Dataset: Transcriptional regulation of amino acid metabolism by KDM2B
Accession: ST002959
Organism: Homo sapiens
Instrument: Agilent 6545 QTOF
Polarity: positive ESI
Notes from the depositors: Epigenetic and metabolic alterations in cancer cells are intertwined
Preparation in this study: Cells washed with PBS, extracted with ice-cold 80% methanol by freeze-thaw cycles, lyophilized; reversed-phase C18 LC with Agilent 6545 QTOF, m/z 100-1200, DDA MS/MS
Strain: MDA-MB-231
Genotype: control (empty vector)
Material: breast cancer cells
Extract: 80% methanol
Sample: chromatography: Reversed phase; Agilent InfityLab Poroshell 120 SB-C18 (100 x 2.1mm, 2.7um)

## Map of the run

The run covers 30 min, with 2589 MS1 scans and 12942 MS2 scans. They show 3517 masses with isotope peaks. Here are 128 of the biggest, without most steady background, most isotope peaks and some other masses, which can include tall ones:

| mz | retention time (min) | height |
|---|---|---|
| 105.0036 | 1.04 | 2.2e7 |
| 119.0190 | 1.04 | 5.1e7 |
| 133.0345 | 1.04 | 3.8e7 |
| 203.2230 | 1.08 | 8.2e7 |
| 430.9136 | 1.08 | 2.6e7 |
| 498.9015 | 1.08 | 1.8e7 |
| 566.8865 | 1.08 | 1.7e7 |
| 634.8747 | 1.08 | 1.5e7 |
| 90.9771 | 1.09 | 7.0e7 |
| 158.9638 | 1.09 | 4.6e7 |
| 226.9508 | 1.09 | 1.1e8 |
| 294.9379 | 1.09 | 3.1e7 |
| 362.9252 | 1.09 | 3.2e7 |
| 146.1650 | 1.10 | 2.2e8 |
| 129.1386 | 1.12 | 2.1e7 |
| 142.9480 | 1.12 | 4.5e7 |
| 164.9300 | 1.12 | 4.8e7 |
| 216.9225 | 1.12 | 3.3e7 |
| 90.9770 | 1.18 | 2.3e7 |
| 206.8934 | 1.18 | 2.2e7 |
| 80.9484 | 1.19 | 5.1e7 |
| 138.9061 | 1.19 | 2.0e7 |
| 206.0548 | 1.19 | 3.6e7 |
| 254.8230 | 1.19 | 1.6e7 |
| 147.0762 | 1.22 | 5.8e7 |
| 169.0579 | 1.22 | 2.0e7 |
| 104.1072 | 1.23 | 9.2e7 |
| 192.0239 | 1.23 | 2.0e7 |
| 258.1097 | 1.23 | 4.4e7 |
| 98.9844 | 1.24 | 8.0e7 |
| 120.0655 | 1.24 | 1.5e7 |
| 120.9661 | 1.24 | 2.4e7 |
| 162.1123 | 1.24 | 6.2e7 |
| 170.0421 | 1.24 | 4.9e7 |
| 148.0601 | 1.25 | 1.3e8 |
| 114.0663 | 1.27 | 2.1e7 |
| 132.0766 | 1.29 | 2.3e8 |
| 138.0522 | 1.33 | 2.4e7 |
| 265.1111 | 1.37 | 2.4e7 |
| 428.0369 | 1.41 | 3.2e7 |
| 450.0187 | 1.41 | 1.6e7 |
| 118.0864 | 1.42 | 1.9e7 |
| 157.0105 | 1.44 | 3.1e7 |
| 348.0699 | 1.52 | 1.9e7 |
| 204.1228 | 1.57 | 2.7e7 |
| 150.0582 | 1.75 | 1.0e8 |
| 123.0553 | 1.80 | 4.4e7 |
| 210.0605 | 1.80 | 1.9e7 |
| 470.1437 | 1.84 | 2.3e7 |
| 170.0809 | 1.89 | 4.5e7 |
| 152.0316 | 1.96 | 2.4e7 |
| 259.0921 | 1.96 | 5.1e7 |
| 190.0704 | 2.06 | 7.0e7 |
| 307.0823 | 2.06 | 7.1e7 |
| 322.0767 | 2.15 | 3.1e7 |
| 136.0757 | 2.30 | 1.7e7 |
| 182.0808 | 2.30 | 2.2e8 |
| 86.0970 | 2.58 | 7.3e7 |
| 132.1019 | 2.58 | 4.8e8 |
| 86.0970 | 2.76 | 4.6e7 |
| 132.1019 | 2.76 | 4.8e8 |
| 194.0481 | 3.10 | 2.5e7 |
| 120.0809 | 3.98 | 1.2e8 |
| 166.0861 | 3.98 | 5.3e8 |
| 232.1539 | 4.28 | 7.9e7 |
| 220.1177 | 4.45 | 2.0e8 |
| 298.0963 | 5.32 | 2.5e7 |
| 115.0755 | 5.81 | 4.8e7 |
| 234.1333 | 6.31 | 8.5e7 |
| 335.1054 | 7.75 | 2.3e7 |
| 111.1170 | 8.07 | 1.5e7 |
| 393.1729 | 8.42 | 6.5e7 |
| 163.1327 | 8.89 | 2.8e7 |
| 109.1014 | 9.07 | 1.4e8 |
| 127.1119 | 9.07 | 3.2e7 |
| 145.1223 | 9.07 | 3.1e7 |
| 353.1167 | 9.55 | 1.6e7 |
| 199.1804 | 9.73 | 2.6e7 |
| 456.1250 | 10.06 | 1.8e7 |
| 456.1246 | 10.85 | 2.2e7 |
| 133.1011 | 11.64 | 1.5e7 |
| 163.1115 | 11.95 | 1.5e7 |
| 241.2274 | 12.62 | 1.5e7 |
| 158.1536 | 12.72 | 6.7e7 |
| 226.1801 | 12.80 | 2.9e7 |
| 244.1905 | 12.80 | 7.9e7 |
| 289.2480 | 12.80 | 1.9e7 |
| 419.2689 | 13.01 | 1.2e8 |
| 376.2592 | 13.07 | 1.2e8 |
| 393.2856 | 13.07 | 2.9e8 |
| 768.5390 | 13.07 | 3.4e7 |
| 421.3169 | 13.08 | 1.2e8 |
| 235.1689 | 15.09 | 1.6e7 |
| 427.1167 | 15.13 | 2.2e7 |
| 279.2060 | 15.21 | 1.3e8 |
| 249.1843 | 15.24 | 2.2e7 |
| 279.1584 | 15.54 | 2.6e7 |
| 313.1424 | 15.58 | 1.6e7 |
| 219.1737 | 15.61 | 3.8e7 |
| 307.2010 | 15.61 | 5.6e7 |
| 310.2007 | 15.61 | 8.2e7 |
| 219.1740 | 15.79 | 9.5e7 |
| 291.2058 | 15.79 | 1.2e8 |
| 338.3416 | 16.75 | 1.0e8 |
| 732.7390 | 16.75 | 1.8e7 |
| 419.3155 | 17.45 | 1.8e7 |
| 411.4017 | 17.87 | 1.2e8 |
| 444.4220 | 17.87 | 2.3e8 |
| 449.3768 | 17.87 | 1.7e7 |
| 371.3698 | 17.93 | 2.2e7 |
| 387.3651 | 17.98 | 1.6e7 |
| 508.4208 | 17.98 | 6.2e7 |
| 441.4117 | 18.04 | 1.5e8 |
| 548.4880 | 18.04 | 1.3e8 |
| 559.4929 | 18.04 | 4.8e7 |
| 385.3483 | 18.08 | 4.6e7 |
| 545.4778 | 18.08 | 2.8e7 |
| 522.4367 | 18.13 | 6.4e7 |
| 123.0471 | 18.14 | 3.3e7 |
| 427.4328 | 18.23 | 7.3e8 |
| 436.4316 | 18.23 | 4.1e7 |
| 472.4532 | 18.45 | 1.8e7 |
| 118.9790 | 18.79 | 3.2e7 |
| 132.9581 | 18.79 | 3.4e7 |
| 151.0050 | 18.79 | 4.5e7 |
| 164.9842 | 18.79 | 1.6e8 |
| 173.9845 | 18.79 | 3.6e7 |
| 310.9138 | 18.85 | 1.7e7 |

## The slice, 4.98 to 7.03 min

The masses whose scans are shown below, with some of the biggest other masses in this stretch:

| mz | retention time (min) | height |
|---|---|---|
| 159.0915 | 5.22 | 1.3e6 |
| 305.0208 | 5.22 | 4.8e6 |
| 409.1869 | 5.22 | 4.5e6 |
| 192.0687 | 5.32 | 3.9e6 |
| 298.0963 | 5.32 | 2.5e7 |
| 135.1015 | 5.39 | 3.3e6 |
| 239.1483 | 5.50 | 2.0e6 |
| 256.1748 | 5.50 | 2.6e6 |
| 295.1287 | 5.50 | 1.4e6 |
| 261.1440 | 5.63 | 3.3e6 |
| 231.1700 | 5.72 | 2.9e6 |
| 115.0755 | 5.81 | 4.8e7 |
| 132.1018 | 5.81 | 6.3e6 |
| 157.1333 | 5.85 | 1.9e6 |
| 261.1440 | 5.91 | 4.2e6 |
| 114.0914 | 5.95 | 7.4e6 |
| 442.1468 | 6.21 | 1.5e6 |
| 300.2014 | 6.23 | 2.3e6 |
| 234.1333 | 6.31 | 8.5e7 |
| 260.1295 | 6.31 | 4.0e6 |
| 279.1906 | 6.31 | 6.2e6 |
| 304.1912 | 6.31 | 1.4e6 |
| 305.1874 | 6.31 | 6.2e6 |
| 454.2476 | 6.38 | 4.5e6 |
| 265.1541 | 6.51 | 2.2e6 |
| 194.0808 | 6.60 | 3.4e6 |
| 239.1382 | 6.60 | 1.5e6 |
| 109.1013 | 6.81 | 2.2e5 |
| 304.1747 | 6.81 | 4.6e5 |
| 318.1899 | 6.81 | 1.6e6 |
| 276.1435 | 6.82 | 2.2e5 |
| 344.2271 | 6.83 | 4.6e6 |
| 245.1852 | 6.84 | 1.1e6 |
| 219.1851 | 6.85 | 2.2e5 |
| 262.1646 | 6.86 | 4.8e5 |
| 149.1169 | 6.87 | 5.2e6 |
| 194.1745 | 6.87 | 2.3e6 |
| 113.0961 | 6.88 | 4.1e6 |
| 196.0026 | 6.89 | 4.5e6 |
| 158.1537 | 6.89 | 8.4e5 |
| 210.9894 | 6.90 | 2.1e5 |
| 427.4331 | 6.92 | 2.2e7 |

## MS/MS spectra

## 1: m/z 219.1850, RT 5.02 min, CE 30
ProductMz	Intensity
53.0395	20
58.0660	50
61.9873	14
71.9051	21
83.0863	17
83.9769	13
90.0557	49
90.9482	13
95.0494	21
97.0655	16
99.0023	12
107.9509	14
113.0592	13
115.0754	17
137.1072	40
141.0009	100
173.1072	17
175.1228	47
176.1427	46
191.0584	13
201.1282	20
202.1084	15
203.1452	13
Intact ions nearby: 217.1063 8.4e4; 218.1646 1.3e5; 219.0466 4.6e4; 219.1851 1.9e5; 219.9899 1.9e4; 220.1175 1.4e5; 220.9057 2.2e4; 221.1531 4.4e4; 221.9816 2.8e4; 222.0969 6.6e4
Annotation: Fragments with one fitting formula: 83.0863 C6H11+.

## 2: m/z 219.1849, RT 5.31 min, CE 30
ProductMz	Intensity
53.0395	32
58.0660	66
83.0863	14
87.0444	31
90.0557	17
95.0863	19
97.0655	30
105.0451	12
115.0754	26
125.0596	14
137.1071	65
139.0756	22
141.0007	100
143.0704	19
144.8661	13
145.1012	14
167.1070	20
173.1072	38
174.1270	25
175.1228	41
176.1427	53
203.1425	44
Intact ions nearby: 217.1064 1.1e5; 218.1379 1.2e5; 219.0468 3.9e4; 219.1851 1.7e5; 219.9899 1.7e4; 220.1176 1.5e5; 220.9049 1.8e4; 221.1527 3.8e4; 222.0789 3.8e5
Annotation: Fragments with one fitting formula: 105.0451 C6H5N2+, 95.0863 C7H11+, 83.0863 C6H11+.

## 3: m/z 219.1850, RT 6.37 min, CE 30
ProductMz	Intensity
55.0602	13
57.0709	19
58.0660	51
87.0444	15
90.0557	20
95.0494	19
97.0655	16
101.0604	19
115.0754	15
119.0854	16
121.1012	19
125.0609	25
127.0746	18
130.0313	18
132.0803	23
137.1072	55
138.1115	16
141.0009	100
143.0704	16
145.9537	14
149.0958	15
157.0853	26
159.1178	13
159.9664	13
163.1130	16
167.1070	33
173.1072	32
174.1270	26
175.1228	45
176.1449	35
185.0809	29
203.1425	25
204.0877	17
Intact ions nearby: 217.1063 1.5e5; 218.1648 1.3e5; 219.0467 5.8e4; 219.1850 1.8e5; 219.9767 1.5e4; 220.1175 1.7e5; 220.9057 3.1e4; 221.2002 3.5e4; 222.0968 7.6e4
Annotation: Fragments with one fitting formula: 159.1178 C12H15+, 121.1012 C9H13+.

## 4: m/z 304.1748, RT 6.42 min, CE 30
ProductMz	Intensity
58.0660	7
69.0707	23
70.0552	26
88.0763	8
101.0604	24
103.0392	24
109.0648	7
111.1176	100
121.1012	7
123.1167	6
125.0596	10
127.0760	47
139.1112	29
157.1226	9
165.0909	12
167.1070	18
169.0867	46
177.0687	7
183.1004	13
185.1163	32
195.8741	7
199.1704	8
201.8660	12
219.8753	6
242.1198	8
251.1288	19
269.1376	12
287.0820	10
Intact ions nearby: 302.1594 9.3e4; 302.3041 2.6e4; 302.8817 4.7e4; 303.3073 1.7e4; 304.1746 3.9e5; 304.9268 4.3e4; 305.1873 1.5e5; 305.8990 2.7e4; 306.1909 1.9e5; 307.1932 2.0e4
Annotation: C14H26NO6+; most likely C14H22O6 as [M+NH4]+. No structure assigned. Estimated probability 0.95.
Assigned peaks:
  251.1288: C14H19O4+ loss of 2 H2O + NH3
  199.1704: C12H23O2+
  169.0867: C9H13O3+
  167.1070: C10H15O2+
  165.0909: C10H13O2+
  157.1226: C9H17O2+
  127.0760: C7H11O2+
  125.0596: C7H9O2+
  123.1167: C9H15+
  121.1012: C9H13+
  111.1176: C8H15+
  109.0648: C7H9O+
  103.0392: C4H7O3+
  101.0604: C5H9O2+
  69.0707: C5H9+

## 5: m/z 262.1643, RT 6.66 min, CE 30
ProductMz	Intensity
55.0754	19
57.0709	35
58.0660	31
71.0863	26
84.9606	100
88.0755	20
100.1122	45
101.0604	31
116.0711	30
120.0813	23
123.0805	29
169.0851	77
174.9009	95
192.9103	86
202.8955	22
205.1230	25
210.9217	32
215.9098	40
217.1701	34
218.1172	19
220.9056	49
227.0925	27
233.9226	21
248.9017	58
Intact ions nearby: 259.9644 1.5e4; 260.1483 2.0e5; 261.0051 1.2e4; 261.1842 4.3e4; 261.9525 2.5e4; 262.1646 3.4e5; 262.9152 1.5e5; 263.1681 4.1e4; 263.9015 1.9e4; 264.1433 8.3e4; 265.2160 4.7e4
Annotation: Ion formula C12H24NO5+; adduct and structure open. This scan alone may not settle the call. Some main peaks are unassigned, so the spectrum may be mixed.

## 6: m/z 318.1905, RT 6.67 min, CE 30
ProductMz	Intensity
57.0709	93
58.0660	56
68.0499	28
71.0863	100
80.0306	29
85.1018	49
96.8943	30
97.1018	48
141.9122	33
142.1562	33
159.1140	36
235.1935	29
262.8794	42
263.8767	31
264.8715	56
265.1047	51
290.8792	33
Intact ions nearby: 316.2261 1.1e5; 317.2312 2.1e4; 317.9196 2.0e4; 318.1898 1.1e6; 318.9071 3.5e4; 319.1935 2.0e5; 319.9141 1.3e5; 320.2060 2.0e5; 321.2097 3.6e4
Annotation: Best ion formula, uncertain: C15H28NO6+. This scan alone may not settle the call.

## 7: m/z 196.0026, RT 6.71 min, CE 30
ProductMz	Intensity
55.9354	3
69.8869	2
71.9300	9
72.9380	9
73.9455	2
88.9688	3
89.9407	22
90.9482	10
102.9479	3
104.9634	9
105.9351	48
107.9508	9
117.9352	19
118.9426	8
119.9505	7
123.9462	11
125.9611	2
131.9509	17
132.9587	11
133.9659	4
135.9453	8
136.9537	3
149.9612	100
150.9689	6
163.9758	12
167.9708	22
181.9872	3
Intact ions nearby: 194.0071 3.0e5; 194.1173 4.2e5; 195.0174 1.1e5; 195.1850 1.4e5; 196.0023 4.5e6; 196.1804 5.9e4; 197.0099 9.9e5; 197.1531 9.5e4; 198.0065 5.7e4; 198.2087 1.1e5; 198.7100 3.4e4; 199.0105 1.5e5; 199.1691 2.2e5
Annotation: Likely inorganic or metal-containing ion. Estimated probability 0.80.

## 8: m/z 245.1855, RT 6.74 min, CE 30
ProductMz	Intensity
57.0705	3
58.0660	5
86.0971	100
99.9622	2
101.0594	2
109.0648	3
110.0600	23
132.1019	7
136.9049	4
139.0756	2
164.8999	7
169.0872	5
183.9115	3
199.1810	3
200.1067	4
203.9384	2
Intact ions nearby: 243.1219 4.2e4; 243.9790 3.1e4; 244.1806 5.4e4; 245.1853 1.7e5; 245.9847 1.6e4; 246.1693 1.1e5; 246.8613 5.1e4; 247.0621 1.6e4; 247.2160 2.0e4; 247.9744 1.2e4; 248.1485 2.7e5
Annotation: C12H25N2O3+; most likely C12H24N2O3 as [M+H]+. No structure assigned. Estimated probability 0.94. Likely class: Carboxylic acids and derivatives.
Assigned peaks:
  132.1019: C6H14NO2+
  110.0600: C6H8NO+
  86.0971: C5H12N+
  58.0660: C3H8N+
Possible structures for C12H24N2O3 [M+H]+ (probability):
  Isoleucylisoleucine, CCC(C)C(N)C(=O)NC(C(=O)O)C(C)CC (6%)
  Leucylleucine, CC(C)CC(N)C(=O)NC(CC(C)C)C(=O)O (5%)
  H-Leu-Ile-OH, CCC(C)C(NC(=O)C(N)CC(C)C)C(=O)O (5%)
  H-Ile-Leu-OH, CCC(C)C(N)C(=O)NC(CC(C)C)C(=O)O (4%)
  something else (80%)

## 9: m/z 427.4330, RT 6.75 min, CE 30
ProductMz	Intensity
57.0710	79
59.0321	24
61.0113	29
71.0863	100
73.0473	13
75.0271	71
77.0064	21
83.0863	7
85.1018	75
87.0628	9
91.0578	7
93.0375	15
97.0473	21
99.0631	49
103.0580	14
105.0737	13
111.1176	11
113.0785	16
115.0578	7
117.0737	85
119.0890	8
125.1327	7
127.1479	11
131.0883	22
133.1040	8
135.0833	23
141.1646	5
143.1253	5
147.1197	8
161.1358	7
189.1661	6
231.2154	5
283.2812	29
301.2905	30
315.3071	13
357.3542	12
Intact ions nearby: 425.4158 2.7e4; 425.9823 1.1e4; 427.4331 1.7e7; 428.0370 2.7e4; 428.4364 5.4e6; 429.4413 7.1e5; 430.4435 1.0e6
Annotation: Fragments with one fitting formula: 125.1327 C9H17+, 111.1176 C8H15+, 85.1018 C6H13+, 83.0863 C6H11+, 71.0863 C5H11+.

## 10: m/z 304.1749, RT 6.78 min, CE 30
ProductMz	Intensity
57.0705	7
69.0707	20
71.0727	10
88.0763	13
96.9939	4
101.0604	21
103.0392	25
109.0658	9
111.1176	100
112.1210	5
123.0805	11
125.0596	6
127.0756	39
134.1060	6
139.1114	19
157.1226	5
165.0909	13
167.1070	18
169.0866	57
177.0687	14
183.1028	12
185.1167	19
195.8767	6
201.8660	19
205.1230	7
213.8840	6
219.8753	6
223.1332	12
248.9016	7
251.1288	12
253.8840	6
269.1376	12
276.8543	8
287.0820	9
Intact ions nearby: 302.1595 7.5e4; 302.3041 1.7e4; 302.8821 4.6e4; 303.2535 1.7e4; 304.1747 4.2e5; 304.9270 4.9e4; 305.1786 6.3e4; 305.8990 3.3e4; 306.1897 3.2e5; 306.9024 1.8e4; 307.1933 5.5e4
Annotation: C14H26NO6+; most likely C14H22O6 as [M+NH4]+. No structure assigned. Estimated probability 0.94.
Assigned peaks:
  251.1288: C14H19O4+ loss of 2 H2O + NH3
  223.1332: C13H19O3+
  205.1230: C13H17O2+
  183.1028: C10H15O3+
  169.0866: C9H13O3+
  167.1070: C10H15O2+
  165.0909: C10H13O2+
  157.1226: C9H17O2+
  139.1114: C9H15O+
  127.0756: C7H11O2+
  125.0596: C7H9O2+
  123.0805: C8H11O+
  111.1176: C8H15+
  109.0658: C7H9O+
  103.0392: C4H7O3+
  101.0604: C5H9O2+
  69.0707: C5H9+
  57.0705: C4H9+

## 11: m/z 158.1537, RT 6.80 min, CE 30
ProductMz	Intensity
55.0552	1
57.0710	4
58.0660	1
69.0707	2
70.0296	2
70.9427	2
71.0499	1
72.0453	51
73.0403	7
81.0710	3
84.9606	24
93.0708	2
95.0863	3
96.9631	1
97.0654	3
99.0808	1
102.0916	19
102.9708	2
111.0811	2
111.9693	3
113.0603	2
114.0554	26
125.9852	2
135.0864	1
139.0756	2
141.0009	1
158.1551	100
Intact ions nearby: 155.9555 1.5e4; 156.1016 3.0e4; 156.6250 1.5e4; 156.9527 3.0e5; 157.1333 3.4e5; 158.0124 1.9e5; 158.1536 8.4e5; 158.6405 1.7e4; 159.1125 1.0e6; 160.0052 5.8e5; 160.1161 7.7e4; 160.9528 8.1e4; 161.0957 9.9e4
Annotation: C9H20NO+; most likely C9H19NO as [M+H]+. No structure assigned. Estimated probability 0.91.
Assigned peaks:
  158.1551: precursor
  102.0916: C5H12NO+ loss of C4H8
  95.0863: C7H11+
  81.0710: C6H9+
  72.0453: C3H6NO+ loss of C6H14
  69.0707: C5H9+ loss of C4H11NO
  57.0710: C4H9+

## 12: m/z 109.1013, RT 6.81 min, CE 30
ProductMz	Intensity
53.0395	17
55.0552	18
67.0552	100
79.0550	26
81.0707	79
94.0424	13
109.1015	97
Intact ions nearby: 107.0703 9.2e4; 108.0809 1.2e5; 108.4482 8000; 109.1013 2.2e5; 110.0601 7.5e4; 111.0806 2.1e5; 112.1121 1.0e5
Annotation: Ion formula C8H13+; adduct and structure open. Possibly formed in the source. Estimated probability 1.00.
Assigned peaks:
  109.1015: precursor
  81.0707: C6H9+ loss of C2H4
  79.0550: C6H7+ loss of C2H6
  67.0552: C5H7+ loss of C3H6
  55.0552: C4H7+ loss of C4H6
  53.0395: C4H5+ loss of C4H8

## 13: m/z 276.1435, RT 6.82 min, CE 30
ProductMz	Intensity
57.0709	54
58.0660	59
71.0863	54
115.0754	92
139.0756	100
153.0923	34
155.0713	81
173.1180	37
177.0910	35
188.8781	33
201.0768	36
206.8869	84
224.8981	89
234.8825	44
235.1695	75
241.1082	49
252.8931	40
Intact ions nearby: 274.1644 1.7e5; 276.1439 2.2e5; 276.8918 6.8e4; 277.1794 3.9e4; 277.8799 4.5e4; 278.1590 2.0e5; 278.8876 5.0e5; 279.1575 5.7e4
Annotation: Ion formula C12H22NO6+; adduct and structure open. Estimated probability 0.96.
Assigned peaks:
  241.1082: C12H17O5+ loss of H2O + NH3
  201.0768: C9H13O5+ loss of C3H9NO
  177.0910: C11H13O2+
  173.1180: C9H17O3+
  155.0713: C8H11O3+
  153.0923: C9H13O2+
  139.0756: C8H11O2+
  115.0754: C6H11O2+
  71.0863: C5H11+
  57.0709: C4H9+

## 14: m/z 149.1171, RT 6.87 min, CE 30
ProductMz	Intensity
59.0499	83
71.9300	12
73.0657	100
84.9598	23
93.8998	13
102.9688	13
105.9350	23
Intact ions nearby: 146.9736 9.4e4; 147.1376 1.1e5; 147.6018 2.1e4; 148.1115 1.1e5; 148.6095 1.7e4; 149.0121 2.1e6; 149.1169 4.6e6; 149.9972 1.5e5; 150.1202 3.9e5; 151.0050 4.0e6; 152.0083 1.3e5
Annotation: C7H17O3+; most likely C7H16O3 as [M+H]+. No structure assigned. Estimated probability 0.90. Likely class: Organooxygen compounds.
Assigned peaks:
  73.0657: C4H9O+ loss of C3H8O2
  59.0499: C3H7O+ loss of C4H10O2

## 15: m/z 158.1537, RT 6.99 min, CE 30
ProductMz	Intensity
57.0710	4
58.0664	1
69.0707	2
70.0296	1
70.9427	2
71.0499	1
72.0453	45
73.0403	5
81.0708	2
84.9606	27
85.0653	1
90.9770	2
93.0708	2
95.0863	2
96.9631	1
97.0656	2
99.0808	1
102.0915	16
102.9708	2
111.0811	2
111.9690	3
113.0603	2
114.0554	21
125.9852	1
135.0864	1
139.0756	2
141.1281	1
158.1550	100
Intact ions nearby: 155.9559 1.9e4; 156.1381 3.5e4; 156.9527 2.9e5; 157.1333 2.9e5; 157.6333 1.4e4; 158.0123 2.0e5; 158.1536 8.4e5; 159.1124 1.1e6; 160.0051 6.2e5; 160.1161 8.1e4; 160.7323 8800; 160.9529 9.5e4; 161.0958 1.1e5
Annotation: C9H20NO+; most likely C9H19NO as [M+H]+. No structure assigned. Estimated probability 0.91.
Assigned peaks:
  158.1550: precursor
  102.0915: C5H12NO+ loss of C4H8
  95.0863: C7H11+
  81.0708: C6H9+
  72.0453: C3H6NO+ loss of C6H14
  69.0707: C5H9+ loss of C4H11NO
  57.0710: C4H9+

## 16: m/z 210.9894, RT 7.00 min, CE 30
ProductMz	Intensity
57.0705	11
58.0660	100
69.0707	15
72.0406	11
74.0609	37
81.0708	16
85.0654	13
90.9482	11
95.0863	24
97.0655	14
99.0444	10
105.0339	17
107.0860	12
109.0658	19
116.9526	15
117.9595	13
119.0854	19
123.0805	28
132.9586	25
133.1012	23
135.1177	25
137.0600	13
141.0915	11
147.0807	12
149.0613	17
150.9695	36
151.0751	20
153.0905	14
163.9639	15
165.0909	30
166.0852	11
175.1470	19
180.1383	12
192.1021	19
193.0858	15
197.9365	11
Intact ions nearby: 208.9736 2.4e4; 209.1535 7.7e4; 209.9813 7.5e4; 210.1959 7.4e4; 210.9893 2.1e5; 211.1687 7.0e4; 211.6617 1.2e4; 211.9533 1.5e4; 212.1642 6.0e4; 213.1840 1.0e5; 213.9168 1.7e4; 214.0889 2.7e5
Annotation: Precursor loses C2H4O2 to 150.9695.

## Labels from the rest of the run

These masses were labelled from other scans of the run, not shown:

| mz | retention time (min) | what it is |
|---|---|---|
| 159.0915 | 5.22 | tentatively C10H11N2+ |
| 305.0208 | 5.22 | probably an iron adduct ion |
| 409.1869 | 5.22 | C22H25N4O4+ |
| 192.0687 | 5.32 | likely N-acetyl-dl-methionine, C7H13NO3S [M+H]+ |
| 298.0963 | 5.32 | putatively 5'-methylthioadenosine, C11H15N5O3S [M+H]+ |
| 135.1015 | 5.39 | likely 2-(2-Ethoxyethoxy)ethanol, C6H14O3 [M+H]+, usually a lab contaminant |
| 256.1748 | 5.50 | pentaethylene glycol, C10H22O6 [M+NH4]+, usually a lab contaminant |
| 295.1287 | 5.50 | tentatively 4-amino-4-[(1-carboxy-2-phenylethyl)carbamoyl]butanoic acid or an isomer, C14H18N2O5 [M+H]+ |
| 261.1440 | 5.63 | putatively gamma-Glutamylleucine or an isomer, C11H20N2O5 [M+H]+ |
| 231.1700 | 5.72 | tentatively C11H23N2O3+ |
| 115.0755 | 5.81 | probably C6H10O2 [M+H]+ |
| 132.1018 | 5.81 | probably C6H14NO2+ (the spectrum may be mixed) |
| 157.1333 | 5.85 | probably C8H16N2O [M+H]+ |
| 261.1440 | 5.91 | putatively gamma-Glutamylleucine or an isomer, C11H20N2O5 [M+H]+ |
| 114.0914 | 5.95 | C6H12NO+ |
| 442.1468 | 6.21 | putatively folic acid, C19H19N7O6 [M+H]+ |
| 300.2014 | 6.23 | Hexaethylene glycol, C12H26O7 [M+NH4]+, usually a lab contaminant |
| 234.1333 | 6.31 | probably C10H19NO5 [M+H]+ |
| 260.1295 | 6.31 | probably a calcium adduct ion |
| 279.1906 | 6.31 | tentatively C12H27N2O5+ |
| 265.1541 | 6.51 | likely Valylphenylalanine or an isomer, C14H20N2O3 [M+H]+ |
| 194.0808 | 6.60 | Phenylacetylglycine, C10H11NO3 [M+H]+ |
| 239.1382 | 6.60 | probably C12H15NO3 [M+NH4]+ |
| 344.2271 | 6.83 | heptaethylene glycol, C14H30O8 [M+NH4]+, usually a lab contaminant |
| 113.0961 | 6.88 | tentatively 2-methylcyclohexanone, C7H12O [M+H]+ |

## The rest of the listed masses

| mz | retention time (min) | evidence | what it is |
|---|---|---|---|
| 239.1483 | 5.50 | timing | probably [M+H]+ of the molecule that gives 256.1748 (pentaethylene glycol), usually a lab contaminant |
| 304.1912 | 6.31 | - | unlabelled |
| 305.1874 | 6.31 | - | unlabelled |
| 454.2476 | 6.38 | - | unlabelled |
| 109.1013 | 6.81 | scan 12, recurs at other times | C8H13+ (perhaps background, or a peak's tail) |
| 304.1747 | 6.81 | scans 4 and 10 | probably C14H22O6 [M+NH4]+ |
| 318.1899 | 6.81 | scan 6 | tentatively C15H28NO6+ |
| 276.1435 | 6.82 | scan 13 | C12H22NO6+ |
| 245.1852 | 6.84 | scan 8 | probably C12H24N2O3 [M+H]+ |
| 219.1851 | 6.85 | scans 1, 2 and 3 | unlabelled |
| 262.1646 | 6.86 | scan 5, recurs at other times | probably C12H24NO5+ (the spectrum may be mixed) (perhaps background, or a peak's tail) |
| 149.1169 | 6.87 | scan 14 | probably C7H16O3 [M+H]+ |
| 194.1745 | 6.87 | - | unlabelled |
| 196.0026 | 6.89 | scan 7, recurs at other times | probably an inorganic or metal-containing ion (perhaps background, or a peak's tail) |
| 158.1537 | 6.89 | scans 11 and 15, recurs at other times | probably C9H19NO [M+H]+ (perhaps background, or a peak's tail) |
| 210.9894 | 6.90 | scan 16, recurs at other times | unlabelled (perhaps background, or a peak's tail) |
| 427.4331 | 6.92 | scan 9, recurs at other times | unlabelled (perhaps background, or a peak's tail) |

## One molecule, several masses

- At 5.50 min, 2 masses probably come from one molecule, pentaethylene glycol (C10H22O6), usually a lab contaminant: 256.1748 [M+NH4]+ and 239.1483 [M+H]+.